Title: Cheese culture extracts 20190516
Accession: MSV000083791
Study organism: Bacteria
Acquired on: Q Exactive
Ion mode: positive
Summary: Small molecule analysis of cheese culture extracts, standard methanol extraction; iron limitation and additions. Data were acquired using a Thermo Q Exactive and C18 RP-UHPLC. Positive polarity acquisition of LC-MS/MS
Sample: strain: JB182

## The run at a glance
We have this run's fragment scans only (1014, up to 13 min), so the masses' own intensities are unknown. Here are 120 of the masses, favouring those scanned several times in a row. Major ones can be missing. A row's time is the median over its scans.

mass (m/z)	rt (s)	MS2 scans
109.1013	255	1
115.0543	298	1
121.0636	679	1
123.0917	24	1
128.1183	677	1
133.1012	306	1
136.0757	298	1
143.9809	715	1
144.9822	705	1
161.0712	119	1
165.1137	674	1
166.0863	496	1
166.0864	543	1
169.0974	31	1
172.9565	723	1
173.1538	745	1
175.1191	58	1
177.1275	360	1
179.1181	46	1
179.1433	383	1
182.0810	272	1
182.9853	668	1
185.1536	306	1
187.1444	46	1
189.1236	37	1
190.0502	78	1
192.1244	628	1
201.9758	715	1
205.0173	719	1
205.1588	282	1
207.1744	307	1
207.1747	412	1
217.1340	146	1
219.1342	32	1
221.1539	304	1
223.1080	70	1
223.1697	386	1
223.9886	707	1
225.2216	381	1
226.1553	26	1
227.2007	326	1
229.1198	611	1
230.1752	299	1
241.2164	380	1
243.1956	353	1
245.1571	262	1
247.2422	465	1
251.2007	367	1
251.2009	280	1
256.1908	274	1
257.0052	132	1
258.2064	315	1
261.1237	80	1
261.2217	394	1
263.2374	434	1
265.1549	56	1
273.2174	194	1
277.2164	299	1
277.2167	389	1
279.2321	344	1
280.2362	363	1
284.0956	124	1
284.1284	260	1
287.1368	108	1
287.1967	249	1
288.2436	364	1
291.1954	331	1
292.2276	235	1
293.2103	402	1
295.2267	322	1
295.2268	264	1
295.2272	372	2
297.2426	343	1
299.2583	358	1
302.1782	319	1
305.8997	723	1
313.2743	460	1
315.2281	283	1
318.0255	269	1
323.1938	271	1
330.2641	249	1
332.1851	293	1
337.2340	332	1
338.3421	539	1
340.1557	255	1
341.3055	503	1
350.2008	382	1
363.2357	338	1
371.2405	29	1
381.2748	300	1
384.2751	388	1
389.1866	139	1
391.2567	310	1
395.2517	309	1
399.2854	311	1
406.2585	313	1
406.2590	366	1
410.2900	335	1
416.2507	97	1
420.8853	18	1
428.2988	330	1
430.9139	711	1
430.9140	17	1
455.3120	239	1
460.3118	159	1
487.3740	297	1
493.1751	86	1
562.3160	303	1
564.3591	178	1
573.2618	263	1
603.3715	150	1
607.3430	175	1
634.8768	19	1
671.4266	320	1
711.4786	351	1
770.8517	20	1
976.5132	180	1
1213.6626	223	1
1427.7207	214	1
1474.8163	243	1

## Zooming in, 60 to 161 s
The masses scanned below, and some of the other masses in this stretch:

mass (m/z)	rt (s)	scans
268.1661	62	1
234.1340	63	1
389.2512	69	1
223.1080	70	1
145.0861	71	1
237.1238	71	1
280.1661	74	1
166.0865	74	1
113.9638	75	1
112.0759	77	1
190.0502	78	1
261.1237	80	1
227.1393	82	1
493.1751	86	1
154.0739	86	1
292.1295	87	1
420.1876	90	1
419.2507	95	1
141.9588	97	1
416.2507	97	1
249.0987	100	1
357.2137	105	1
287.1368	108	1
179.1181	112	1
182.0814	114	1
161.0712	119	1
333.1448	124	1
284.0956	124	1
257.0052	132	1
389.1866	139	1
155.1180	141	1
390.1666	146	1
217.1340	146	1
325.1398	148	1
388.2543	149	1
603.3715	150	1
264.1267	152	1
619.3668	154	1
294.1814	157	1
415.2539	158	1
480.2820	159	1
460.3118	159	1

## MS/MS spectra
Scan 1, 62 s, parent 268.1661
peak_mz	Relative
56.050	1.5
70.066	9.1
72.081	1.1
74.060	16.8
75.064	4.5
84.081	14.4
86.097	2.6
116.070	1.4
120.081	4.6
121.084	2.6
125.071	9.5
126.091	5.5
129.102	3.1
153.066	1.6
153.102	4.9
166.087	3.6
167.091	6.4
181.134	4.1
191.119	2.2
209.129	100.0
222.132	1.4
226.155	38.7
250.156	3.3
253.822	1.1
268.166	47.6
Fragments: 226.155 C11H20N3O2+, 209.129 C11H17N2O2+, 74.060 C3H8NO+. C13H22N3O3+; most likely C13H21N3O3 as [M+H]+. No structure assigned. (p = 0.92).
Candidates for C13H21N3O3 [M+H]+, with the chance of each: CC(=O)NCCCCC1NC(=O)C2CCCN2C1=O (in silico): 0.21; not listed: 0.79

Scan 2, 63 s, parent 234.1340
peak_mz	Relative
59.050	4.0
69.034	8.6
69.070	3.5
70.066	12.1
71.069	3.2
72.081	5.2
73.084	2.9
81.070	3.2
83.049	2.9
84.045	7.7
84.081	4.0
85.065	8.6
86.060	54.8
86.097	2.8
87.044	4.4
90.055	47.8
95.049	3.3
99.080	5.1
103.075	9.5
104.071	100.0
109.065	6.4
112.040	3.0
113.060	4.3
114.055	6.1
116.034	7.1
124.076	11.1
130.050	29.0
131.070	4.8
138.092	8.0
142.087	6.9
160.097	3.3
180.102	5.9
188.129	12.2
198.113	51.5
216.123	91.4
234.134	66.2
The precursor loses H2O (water) to 216.123, H4O2 (two waters) to 198.113. Tentative: Hopantenic acid (C10H19NO5, [M+H]+), CC(C)(CO)C(O)C(=O)NCCCC(=O)O, or a close isomer.

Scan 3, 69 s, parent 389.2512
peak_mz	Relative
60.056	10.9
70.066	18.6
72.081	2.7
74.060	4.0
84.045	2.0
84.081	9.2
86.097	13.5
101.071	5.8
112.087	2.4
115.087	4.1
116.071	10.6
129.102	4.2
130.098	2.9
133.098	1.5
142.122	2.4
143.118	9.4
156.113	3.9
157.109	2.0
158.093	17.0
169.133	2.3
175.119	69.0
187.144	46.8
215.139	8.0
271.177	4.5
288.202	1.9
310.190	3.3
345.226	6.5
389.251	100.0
Fragments: 187.144 C9H19N2O2+, 175.119 C6H15N4O2+, 70.066 C4H8N+. C16H33N6O5+; most likely C16H32N6O5 as [M+H]+. No structure assigned. (p = 0.96)

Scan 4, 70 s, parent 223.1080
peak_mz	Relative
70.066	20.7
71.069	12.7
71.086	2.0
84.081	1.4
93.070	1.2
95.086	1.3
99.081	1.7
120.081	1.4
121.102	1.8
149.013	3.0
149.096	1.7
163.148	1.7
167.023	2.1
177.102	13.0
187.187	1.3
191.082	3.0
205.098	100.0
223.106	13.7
Fragments: 205.098 C11H13N2O2+, 177.102 C10H13N2O+, 70.066 C4H8N+. C11H15N2O3+; most likely C11H14N2O3 as [M+H]+. No structure assigned. (p = 0.81).
Candidates for C11H14N2O3 [M+H]+, with the chance of each: O=Cc1ccc(CO)n1C(=O)C1CCCN1: 0.08; Glycyl-phenylalanine, NCC(=O)NC(Cc1ccccc1)C(=O)O: 0.07; not listed: 0.85

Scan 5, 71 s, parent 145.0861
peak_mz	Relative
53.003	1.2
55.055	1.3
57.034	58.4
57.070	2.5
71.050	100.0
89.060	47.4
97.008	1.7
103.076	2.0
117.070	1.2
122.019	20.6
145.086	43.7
Peaks explained: 89.060 C4H9O2+, 71.050 C4H7O+, 57.034 C3H5O+. Ion formula C7H13O3+; adduct and structure open. (p = 1.00)

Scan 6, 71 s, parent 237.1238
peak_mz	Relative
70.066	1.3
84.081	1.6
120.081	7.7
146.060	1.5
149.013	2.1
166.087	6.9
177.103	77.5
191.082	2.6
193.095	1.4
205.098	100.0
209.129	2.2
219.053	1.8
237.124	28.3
Assigned product ions: 205.098 C11H13N2O2+, 177.103 C10H13N2O+, 166.087 C9H12NO2+, 120.081 C8H10N+. Ion formula C12H17N2O3+; adduct and structure open. (p = 0.99)

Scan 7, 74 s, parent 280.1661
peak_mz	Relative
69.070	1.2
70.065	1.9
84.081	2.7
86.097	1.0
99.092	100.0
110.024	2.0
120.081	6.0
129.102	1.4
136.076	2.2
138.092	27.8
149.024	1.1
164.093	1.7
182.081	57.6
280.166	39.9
Fragment formulas: 182.081 C9H12NO3+, 138.092 C8H12NO+, 99.092 C5H11N2+. Formula C14H21N3O3 ([M+H]+), rings plus double bonds: 6. No structure assigned.

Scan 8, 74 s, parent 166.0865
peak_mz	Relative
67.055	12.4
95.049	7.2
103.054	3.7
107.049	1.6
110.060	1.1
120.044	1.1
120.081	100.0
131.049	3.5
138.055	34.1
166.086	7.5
Assigned ions: 138.055 C7H8NO2+, 120.081 C8H10N+. C9H12NO2+; most likely C9H11NO2 as [M+H]+. No structure assigned. (p = 0.96).
Candidates for C9H11NO2 [M+H]+, with the chance of each: Phenylalanine, NC(Cc1ccccc1)C(=O)O: 0.49; not listed: 0.51

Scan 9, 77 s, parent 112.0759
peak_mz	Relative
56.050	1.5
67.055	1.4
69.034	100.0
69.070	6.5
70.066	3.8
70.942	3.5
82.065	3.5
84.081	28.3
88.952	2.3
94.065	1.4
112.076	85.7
Fragment formulas: 84.081 C5H10N+, 69.070 C5H9+, 69.034 C4H5O+. Ion formula C6H10NO+; adduct and structure open. (p = 1.00) Class: Pyrrolidines.

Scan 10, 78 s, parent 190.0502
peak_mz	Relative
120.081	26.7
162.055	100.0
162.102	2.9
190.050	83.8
Precursor loses CO to 162.055. [M+H]+ of C10H7NO3; best candidate, uncertain: Kynurenic acid, O=C(O)c1cc(=O)c2ccccc2[nH]1. (p = 0.61).
Candidates for C10H7NO3 [M+H]+, with the chance of each: Kynurenic acid, O=C(O)c1cc(=O)c2ccccc2[nH]1: 0.61; 8-hydroxy-2-quinolinecarboxylic acid, O=C(O)c1ccc2cccc(O)c2n1: 0.05; not listed: 0.34

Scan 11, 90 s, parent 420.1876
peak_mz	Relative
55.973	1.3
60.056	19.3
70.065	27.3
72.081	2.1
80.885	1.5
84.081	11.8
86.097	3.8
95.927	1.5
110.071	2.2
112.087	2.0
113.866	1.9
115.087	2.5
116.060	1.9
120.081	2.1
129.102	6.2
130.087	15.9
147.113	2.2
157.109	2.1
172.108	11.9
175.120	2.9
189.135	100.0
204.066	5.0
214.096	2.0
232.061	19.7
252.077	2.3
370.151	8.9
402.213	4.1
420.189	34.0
By mass alone: 172.108 C7H14N3O2+, 130.087 C6H12NO2+, 129.102 C6H13N2O+, 84.081 C5H10N+, 70.065 C4H8N+. Commonly read as 70.065 (proline immonium), though other structures fit. Ranked ion formulas (unconfirmed): C19H26N5O6+, score 0.36. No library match.

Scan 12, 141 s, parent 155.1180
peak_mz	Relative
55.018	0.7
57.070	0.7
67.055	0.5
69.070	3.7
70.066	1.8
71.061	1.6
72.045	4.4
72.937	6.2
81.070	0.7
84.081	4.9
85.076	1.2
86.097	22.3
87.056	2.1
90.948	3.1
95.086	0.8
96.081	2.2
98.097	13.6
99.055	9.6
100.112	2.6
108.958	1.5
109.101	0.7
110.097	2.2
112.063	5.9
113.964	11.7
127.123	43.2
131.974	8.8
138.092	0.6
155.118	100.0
Precursor loses CO to 127.123, C4H8 to 99.055. Assigned product ions: 127.123 C7H15N2+, 99.055 C4H7N2O+, 98.097 C6H12N+, 86.097 C5H12N+, 84.081 C5H10N+, 72.045 C3H6NO+. C8H15N2O+; most likely C8H14N2O as [M+H]+. No structure assigned. (p = 0.75)

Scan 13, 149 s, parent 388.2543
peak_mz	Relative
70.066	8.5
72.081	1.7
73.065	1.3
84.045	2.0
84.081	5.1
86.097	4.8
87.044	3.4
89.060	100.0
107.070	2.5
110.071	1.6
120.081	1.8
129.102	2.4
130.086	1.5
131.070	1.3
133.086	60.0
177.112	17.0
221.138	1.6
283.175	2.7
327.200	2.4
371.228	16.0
Precursor loses NH3 to 371.228. Assigned ions: 371.228 C16H35O9+, 177.112 C8H17O4+, 133.086 C6H13O3+, 89.060 C4H9O2+. Likely Octaethylene glycol, OCCOCCOCCOCCOCCOCCOCCOCCO (C16H34O9, [M+NH4]+). (p = 0.90).
Candidates for C16H34O9 [M+NH4]+, with the chance of each: Octaethylene glycol, OCCOCCOCCOCCOCCOCCOCCOCCO: 0.90; not listed: 0.10

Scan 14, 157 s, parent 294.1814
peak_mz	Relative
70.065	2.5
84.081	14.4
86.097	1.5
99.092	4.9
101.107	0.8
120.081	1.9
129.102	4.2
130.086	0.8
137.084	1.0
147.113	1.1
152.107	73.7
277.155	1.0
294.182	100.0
Fragment formulas: 152.107 C9H14NO+, 99.092 C5H11N2+, 84.081 C5H10N+. Ion formula C15H24N3O3+; adduct and structure open. (p = 0.99)

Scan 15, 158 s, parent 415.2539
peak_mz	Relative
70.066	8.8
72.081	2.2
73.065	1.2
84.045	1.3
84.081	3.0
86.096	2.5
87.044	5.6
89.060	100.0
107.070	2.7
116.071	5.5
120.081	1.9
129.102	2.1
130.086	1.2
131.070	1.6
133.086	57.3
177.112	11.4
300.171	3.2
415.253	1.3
Assigned product ions: 177.112 C8H17O4+, 133.086 C6H13O3+, 89.060 C4H9O2+, 87.044 C4H7O2+. C18H38O10, seen as [M+H]+; assigned to Nonaethylene glycol, OCCOCCOCCOCCOCCOCCOCCOCCOCCO. (p = 0.91).
Candidates for C18H38O10 [M+H]+, with the chance of each: Nonaethylene glycol, OCCOCCOCCOCCOCCOCCOCCOCCOCCO: 0.91; not listed: 0.09

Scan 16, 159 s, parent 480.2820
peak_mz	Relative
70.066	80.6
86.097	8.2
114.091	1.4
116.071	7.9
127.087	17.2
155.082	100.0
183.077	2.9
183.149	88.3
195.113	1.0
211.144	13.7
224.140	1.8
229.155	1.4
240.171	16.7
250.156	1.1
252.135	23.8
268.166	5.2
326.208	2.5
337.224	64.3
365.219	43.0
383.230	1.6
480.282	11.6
C23H38N5O6+; most likely C23H37N5O6 as [M+H]+. No structure assigned. (p = 1.00). Class: Polypeptides.
Candidates for C23H37N5O6 [M+H]+, with the chance of each: CCC(C)C(NC(=O)C1CCCN1C(=O)CNC(=O)C1CCCN1)C(=O)N1CCCC1C(=O)O: 0.51; CC(C)CC(NC(=O)C1CCCN1C(=O)CNC(=O)C1CCCN1)C(=O)N1CCCC1C(=O)O (in silico): 0.03; not listed: 0.46

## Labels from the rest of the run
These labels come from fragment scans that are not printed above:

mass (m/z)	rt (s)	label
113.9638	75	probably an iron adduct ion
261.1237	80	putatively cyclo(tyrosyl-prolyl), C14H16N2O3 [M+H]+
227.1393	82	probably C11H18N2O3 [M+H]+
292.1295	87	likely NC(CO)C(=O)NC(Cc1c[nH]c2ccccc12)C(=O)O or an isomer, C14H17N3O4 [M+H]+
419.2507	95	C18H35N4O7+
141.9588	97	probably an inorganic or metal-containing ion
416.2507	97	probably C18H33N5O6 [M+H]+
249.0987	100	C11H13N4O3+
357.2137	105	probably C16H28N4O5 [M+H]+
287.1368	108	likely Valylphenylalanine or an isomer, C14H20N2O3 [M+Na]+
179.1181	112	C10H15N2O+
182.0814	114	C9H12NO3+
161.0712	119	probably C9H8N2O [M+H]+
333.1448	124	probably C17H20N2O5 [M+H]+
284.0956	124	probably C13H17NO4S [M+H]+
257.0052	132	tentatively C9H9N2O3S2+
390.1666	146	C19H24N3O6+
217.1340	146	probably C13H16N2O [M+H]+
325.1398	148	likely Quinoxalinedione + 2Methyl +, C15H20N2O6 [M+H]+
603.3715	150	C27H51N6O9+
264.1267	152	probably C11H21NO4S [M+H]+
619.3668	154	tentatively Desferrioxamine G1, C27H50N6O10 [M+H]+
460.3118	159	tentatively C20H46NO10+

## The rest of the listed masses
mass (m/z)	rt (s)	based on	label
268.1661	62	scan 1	probably C13H21N3O3 [M+H]+
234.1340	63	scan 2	tentatively Hopantenic acid or an isomer, C10H19NO5 [M+H]+
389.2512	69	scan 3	probably C16H32N6O5 [M+H]+
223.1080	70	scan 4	probably C11H14N2O3 [M+H]+
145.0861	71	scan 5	C7H13O3+
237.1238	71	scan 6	C12H17N2O3+
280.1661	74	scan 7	probably C14H21N3O3 [M+H]+
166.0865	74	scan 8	probably C9H11NO2 [M+H]+
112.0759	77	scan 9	C6H10NO+
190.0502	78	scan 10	tentatively Kynurenic acid, C10H7NO3 [M+H]+
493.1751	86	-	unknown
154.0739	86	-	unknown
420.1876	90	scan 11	unknown
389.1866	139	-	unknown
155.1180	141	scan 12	probably C8H14N2O [M+H]+
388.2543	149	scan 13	likely Octaethylene glycol, C16H34O9 [M+NH4]+, usually a lab contaminant
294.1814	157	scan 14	C15H24N3O3+
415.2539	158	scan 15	Nonaethylene glycol, C18H38O10 [M+H]+, usually a lab contaminant
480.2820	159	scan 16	probably C23H37N5O6 [M+H]+